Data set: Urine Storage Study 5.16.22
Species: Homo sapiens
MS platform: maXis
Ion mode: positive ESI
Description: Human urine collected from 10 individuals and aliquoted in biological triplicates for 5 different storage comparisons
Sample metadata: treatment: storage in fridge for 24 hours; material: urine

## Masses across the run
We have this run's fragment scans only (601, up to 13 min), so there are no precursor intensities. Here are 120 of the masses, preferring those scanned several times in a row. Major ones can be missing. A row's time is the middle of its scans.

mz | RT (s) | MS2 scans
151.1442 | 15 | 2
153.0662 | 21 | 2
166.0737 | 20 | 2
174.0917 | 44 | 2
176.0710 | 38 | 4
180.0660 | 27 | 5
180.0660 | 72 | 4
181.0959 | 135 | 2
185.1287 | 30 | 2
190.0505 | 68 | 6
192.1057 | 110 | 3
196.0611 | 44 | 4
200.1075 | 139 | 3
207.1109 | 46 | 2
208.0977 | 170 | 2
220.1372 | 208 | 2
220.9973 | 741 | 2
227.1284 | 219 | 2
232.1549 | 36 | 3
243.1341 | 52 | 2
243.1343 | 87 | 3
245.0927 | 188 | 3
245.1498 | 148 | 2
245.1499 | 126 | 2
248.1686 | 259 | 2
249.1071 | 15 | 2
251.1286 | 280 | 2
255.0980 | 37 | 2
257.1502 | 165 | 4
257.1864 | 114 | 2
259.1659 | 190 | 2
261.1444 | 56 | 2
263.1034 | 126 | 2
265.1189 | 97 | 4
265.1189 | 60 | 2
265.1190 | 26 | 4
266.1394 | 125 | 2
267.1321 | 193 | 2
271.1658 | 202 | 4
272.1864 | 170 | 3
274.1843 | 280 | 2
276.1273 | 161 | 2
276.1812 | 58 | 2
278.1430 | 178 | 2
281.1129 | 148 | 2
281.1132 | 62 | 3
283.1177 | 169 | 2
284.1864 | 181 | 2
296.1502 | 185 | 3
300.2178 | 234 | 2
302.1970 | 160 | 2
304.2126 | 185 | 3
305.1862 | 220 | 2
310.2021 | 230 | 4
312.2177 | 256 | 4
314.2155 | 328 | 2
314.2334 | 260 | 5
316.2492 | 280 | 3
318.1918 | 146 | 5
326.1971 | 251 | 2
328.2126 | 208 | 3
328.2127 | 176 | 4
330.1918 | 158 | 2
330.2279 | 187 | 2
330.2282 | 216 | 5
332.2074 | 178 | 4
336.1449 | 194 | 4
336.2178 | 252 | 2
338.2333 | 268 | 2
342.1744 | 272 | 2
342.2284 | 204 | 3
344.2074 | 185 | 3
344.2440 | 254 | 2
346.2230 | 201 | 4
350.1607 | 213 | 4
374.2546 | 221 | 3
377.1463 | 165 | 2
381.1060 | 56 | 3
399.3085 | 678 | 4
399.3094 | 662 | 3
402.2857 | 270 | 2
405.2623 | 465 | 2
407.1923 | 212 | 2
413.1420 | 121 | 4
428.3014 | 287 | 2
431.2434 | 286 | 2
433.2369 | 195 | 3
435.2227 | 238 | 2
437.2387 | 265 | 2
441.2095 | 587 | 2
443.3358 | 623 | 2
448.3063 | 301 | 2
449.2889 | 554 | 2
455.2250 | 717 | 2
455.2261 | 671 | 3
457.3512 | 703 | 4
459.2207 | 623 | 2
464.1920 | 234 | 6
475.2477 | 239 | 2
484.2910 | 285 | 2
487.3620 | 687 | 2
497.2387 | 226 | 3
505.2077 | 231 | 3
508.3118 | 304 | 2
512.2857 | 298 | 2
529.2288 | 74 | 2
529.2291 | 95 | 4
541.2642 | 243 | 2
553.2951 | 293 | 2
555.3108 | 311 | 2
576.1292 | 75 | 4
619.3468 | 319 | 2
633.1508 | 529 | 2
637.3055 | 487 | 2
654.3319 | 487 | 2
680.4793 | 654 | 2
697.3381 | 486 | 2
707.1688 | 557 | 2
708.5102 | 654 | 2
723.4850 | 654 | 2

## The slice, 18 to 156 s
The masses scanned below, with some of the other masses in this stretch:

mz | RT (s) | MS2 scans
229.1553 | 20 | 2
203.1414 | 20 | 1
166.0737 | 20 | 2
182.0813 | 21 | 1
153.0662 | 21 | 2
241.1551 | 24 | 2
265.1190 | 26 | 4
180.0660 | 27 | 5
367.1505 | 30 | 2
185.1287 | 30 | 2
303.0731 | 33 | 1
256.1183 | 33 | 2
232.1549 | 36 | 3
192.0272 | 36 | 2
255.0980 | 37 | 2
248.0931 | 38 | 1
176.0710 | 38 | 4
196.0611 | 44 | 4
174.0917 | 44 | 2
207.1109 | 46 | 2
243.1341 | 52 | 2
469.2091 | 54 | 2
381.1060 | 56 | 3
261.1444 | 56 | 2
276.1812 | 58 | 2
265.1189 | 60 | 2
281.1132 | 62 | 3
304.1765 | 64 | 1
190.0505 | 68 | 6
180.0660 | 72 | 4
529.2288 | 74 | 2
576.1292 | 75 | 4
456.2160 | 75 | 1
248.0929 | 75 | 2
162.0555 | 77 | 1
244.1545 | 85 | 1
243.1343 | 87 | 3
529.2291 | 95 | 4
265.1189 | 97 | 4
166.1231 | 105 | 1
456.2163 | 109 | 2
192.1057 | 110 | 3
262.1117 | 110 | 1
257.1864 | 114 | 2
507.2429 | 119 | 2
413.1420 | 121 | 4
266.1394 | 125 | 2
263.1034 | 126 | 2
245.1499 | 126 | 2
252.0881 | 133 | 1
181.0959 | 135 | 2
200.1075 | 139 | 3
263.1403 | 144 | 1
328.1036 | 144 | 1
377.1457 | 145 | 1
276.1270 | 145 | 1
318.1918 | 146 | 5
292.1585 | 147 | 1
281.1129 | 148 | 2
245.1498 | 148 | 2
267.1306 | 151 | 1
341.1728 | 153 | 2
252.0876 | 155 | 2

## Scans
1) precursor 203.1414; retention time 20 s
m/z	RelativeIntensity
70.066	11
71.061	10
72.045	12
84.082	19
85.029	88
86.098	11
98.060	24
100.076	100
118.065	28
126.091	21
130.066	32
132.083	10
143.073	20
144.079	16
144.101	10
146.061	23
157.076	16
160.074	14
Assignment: Ion C9H19N2O3+, likely [M+H]+ of C9H18N2O3; structure open. Confidence 0.76.
Peak assignments:
70.066: C4H8N+
71.061: C3H7N2+
72.045: C3H6NO+
84.082: C5H10N+
85.029: C4H5O2+
98.060: C5H8NO+
100.076: C5H10NO+
118.065: C8H8N+
126.091: C7H12NO+ (C2H7NO2 lost)
144.101: C7H14NO2+ (C2H5NO lost)

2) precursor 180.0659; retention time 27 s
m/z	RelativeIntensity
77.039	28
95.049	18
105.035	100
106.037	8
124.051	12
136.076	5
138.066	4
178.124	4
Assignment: The ion is C9H10NO3+. A better scan would help confirm this. Confidence 0.98.
Peak assignments:
77.039: C6H5+
95.049: C6H7O+ (C3H3NO2 lost)
105.035: C7H5O+ (C2H5NO2 lost)
136.076: C8H10NO+ (CO2 lost)

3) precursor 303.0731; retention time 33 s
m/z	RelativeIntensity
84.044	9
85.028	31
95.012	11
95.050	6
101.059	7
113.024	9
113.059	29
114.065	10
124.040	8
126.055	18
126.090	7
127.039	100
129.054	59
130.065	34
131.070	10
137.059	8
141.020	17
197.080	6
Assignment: Tentative composition C12H15O9+. Confidence 0.66.
Peak assignments:
85.028: C4H5O2+
95.012: C5H3O2+
95.050: C6H7O+
113.024: C5H5O3+
113.059: C6H9O2+
127.039: C6H7O3+
129.054: C6H9O3+
137.059: C8H9O2+

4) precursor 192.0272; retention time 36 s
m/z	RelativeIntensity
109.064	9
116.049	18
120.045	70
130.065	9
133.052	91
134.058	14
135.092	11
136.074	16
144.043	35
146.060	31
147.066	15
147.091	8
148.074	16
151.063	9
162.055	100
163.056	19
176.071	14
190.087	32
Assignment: Not annotated.

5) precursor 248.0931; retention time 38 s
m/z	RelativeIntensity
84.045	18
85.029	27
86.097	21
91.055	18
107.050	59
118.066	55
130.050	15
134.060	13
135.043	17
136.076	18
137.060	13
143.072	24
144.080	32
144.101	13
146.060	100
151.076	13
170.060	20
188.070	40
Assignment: Low-mass fragments fit 151.076 C9H11O2+, 136.076 C8H10NO+, 118.066 C8H8N+, 107.050 C7H7O+, 85.029 C4H5O2+, 84.045 C4H6NO+. Commonly read as 136.076 (tyrosine immonium), 84.045 (glutamate or glutamine fragment), though other structures fit.

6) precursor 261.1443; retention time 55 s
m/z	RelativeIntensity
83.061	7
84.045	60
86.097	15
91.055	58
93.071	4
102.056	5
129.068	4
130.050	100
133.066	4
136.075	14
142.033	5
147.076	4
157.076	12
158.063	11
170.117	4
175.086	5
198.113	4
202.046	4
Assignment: Ion C11H21N2O5+, likely [M+H]+ of C11H20N2O5; structure open. Confidence 0.93.
Peak assignments:
83.061: C4H7N2+
84.045: C4H6NO+
86.097: C5H12N+
91.055: C7H7+
102.056: C4H8NO2+
130.050: C5H8NO3+
136.075: C8H10NO+
157.076: C10H9N2+

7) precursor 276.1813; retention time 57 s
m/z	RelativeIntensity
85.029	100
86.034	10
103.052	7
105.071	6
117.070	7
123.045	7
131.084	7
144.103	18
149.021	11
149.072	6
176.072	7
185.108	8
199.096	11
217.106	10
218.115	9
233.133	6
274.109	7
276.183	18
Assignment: [M+H]+ of CAR 6:0;O, C13H25NO5 (rule-based lipid annotation).
Peak assignments:
85.029: C4H5O2+
105.071: C8H9+
117.070: C9H9+
123.045: C7H7O2+
144.103: C7H14NO2+
199.096: C10H15O4+
276.183: C13H26NO5+ (precursor)

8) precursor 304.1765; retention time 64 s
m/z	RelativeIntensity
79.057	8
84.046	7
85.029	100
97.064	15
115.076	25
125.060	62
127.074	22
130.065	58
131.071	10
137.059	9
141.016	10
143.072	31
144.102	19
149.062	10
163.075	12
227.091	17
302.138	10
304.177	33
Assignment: Level 3: CAR 7:1;O2 | C14H25NO6 | [M+H]+. The places of the oxygens and of any double bond are not determined.
Peak assignments:
85.029: C4H5O2+
97.064: C6H9O+
115.076: C6H11O2+
125.060: C7H9O2+
130.065: C9H8N+
144.102: C7H14NO2+
227.091: C11H15O5+
304.177: C14H26NO6+ (precursor)

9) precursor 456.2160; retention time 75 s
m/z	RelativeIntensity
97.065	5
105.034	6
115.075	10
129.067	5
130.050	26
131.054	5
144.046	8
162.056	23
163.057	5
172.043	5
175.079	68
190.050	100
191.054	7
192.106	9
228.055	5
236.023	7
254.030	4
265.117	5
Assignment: Low-mass fragments fit 130.050 C5H8NO3+, 97.065 C6H9O+.

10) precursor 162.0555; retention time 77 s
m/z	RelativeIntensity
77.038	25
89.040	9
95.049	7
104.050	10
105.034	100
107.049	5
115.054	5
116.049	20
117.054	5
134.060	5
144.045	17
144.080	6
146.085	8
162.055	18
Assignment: The ion is C9H8NO2+. Possibly formed in the source. Confidence 1.00.
Peak assignments:
77.038: C6H5+ (C3H3NO2 lost)
95.049: C6H7O+ (C3HNO lost)
104.050: C7H6N+ (C2H2O2 lost)
105.034: C7H5O+ (C2H3NO lost)
107.049: C7H7O+ (C2HNO lost)
116.049: C8H6N+ (CH2O2 lost)
134.060: C8H8NO+ (CO lost)
144.045: C9H6NO+ (H2O lost)
162.055: C9H8NO2+ (precursor)

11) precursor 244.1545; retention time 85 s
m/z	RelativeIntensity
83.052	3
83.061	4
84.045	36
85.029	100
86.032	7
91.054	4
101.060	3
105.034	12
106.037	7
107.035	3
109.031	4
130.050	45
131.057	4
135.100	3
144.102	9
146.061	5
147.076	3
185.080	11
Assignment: Level 3: CAR 5:1 | C12H21NO4 | [M+H]+.
Peak assignments:
84.045: C4H6NO+
85.029: C4H5O2+
105.034: C7H5O+
130.050: C5H8NO3+
144.102: C7H14NO2+
146.061: C9H8NO+

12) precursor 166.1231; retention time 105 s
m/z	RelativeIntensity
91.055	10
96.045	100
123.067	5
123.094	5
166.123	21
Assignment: The ion is C10H16NO+. Confidence 0.98.
Peak assignments:
91.055: C7H7+ (C3H9NO lost)
96.045: C5H6NO+ (C5H10 lost)
166.123: C10H16NO+ (precursor)

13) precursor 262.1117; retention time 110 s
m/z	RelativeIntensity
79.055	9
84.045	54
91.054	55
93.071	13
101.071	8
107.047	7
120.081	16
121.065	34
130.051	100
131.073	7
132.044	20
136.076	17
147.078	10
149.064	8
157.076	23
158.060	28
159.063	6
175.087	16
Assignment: Low-mass fragments fit 157.076 C10H9N2+, 120.081 C8H10N+, 91.054 C7H7+. Commonly read as 120.081 (phenylalanine immonium), 91.054 (benzyl or tropylium), though other structures fit.

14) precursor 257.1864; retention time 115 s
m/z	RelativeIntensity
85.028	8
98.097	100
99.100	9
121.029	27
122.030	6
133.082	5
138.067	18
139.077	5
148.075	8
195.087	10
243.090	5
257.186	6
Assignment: Ranked ion formulas (unconfirmed): C13H25N2O3+ 0.44. Low-mass fragments fit 98.097 C6H12N+, 85.028 C4H5O2+.

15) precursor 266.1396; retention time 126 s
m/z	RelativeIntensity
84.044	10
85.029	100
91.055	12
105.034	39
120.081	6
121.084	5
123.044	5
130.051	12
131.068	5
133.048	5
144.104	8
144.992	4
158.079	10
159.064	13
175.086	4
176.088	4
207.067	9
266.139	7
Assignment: The ion is C14H20NO4+. A better scan would help confirm this. Confidence 0.98.
Peak assignments:
84.044: C4H6NO+
85.029: C4H5O2+
91.055: C7H7+
105.034: C7H5O+
120.081: C8H10N+
123.044: C7H7O2+
130.051: C5H8NO3+
266.139: C14H20NO4+ (precursor)

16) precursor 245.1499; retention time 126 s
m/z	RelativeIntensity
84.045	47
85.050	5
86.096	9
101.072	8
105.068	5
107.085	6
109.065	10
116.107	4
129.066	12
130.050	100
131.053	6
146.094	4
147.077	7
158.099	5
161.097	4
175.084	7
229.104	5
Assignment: Likely hexanoylglutamine, CCCCCC(=O)NC(CCC(N)=O)C(=O)O (C11H20N2O4, [M+H]+). Confidence 0.75. Likely class: Carboxylic acids and derivatives.
Peak assignments:
84.045: C4H6NO+
86.096: C5H12N+
101.072: C4H9N2O+
107.085: C8H11+
109.065: C7H9O+
116.107: C6H14NO+ (*NC(=O)CCCCC)
129.066: C5H9N2O2+
130.050: C5H8NO3+ (*C(CCC(N)=O)C(=O)O)
147.077: C5H11N2O3+ (*NC(CCC(N)=O)C(=O)O)
Candidates for C11H20N2O4 [M+H]+, with the chance of each:
hexanoylglutamine, CCCCCC(=O)NC(CCC(N)=O)C(=O)O, p=75%
other, p=25%

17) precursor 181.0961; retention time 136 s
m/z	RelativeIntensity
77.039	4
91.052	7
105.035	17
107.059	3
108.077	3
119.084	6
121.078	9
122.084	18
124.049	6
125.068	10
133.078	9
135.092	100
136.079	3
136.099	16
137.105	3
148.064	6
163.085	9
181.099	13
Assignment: Precursor loses CH2O2 to 135.092. Low-mass fragments fit 135.092 C8H11N2+.

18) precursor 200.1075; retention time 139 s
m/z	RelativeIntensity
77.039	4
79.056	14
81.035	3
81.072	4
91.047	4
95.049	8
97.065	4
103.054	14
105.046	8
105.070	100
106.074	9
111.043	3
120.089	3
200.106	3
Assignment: The ion is C13H14NO+. Confidence 0.99.
Peak assignments:
95.049: C6H7O+
103.054: C8H7+ (C5H7NO lost)
105.070: C8H9+ (C5H5NO lost)
200.106: C13H14NO+ (precursor)

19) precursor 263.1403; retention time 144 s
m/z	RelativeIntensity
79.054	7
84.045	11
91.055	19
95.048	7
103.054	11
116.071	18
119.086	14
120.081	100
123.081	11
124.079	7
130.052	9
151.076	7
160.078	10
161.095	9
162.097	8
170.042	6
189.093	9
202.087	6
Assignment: Ion C14H19N2O3+, likely [M+H]+ of C14H18N2O3; structure open. Confidence 0.76.
Peak assignments:
79.054: C6H7+
84.045: C4H6NO+
91.055: C7H7+
103.054: C8H7+
116.071: C5H10NO2+
119.086: C9H11+
120.081: C8H10N+
123.081: C8H11O+
151.076: C9H11O2+
202.087: C12H12NO2+ (C2H7NO lost)

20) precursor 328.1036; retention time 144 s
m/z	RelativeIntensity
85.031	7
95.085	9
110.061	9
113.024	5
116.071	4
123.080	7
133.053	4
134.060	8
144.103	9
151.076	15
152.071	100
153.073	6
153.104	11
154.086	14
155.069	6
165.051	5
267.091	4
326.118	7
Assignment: Tentatively Acetaminophen glucuronide, CC(=O)Nc1ccc(OC2OC(C(=O)O)C(O)C(O)C2O)cc1 or a related isomer (C14H17NO8, [M+H]+). Confidence 0.62.
Peak assignments:
95.085: C7H11+
110.061: C6H8NO+
113.024: C5H5O3+
116.071: C5H10NO2+
134.060: C8H8NO+
144.103: C7H14NO2+
151.076: C9H11O2+
152.071: C8H10NO2+
154.086: C8H12NO2+

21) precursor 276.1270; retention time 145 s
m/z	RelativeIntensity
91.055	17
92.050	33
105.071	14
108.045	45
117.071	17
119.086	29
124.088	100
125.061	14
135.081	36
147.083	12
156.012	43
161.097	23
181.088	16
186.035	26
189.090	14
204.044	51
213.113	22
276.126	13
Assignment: Tentative composition C12H22NO4S+. The call may need more than this one scan. Confidence 0.59.
Peak assignments:
91.055: C7H7+
92.050: C6H6N+
105.071: C8H9+
108.045: C6H6NO+
117.071: C9H9+
119.086: C9H11+
135.081: C9H11O+
161.097: C11H13O+
186.035: C8H10O3S+•
213.113: C11H17O4+ (CH5NS lost)
276.126: C12H22NO4S+ (precursor)
Candidates for C12H21NO4S [M+H]+, with the chance of each:
2-(7-carboxyheptyl)-1,3-thiazolidine-4-carboxylic acid, O=C(O)CCCCCCCC1NC(C(=O)O)CS1, p=30%
other, p=70%

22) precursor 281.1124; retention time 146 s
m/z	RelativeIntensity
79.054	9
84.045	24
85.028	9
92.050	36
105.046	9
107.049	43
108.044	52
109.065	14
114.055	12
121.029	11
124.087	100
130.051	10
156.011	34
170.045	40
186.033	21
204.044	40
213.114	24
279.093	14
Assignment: Ion C13H17N2O5+, likely [M+H]+ of C13H16N2O5; structure open.

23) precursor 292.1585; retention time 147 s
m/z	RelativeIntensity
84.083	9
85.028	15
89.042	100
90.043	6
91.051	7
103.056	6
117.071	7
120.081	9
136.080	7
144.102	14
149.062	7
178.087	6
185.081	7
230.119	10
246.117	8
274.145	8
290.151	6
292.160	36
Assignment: Tentative composition C13H26NO4S+. A better scan would help confirm this. Confidence 0.77.
Peak assignments:
85.028: C4H5O2+
89.042: C4H9S+
117.071: C9H9+
120.081: C8H10N+
136.080: C5H14NOS+
144.102: C7H14NO2+
178.087: C10H12NO2+
185.081: C9H13O4+
246.117: C11H20NO3S+ (C2H6O lost)
292.160: C13H26NO4S+ (precursor)

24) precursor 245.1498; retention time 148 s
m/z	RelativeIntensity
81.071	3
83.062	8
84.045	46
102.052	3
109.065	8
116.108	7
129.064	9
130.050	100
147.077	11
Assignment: Likely hexanoylglutamine, CCCCCC(=O)NC(CCC(N)=O)C(=O)O (C11H20N2O4, [M+H]+). Confidence 0.76. Likely class: Carboxylic acids and derivatives.
Peak assignments:
84.045: C4H6NO+
109.065: C7H9O+
116.108: C6H14NO+ (*NC(=O)CCCCC)
130.050: C5H8NO3+ (*C(CCC(N)=O)C(=O)O)
147.077: C5H11N2O3+ (*NC(CCC(N)=O)C(=O)O)
Candidates for C11H20N2O4 [M+H]+, with the chance of each:
hexanoylglutamine, CCCCCC(=O)NC(CCC(N)=O)C(=O)O, p=76%
other, p=24%

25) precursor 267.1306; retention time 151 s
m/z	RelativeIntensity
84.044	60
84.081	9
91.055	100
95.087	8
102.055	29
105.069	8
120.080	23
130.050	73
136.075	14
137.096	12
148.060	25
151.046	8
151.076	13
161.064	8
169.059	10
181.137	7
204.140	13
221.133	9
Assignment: Low-mass fragments fit 137.096 C9H13O+, 130.050 C5H8NO3+, 102.055 C4H8NO2+, 84.081 C5H10N+.

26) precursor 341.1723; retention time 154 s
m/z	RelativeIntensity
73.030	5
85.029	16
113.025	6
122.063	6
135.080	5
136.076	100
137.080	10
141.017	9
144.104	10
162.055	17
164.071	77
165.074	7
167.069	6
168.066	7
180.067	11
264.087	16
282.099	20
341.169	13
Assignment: Precursor loses C3H9N to 282.099. Low-mass fragments fit 168.066 C8H10NO3+, 136.076 C8H10NO+, 135.080 C9H11O+. Commonly read as 136.076 (tyrosine immonium), though other structures fit.

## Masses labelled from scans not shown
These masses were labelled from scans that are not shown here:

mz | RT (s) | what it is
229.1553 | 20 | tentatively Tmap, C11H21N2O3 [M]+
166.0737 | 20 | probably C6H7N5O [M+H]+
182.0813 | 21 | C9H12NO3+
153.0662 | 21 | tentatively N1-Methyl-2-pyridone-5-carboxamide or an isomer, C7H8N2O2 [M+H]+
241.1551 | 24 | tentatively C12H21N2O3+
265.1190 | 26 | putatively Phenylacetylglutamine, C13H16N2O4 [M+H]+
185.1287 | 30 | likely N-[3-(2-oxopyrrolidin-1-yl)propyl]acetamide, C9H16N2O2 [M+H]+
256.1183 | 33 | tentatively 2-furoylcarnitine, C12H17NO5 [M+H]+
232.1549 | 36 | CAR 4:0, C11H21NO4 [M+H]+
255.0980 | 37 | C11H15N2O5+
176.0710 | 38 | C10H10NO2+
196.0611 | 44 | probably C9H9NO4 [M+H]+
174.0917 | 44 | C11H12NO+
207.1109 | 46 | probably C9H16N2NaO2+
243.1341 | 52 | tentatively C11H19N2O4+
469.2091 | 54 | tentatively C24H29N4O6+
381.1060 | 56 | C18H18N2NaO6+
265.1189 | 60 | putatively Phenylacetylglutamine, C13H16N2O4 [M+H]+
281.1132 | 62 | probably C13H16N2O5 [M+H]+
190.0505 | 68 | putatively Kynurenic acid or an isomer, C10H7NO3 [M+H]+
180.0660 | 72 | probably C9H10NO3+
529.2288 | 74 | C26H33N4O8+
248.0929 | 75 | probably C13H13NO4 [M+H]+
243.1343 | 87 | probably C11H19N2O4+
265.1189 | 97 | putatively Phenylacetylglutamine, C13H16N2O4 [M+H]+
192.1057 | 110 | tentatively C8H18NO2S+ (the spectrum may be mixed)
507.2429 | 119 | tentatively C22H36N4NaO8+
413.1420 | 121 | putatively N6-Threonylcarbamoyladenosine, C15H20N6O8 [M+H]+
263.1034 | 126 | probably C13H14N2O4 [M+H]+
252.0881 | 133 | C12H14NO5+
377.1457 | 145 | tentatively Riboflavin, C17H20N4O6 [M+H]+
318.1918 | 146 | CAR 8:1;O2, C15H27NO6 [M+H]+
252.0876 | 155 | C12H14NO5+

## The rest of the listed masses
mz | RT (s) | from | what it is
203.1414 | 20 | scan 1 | probably C9H18N2O3 [M+H]+
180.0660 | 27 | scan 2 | probably C9H10NO3+
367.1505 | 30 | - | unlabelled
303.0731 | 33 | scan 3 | tentatively C12H15O9+
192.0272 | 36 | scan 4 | unlabelled
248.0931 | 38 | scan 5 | unlabelled
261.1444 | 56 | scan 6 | probably C11H20N2O5 [M+H]+
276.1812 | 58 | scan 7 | CAR 6:0;O, C13H25NO5 [M+H]+
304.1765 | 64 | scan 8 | CAR 7:1;O2, C14H25NO6 [M+H]+
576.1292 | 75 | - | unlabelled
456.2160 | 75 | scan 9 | unlabelled
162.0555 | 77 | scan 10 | C9H8NO2+
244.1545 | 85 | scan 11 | CAR 5:1, C12H21NO4 [M+H]+
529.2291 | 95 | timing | probably [2M+H]+ of the molecule that gives 265.1189 (putatively Phenylacetylglutamine)
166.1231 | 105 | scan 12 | C10H16NO+
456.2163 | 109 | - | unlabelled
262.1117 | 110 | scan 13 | unlabelled
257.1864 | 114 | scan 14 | unlabelled
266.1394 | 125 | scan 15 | probably C14H20NO4+
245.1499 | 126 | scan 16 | likely hexanoylglutamine, C11H20N2O4 [M+H]+
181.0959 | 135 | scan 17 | unlabelled
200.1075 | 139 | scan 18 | C13H14NO+
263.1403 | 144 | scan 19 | probably C14H18N2O3 [M+H]+
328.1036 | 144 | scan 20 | tentatively Acetaminophen glucuronide or an isomer, C14H17NO8 [M+H]+
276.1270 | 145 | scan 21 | tentatively C12H22NO4S+
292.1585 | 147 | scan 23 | tentatively C13H26NO4S+
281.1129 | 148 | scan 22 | probably C13H16N2O5 [M+H]+
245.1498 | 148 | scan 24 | likely hexanoylglutamine, C11H20N2O4 [M+H]+
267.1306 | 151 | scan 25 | unlabelled
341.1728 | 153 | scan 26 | unlabelled

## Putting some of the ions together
- At 97 s, 2 masses probably come from one molecule, putatively Phenylacetylglutamine (C13H16N2O4): 265.1189 [M+H]+ and 529.2291 [2M+H]+.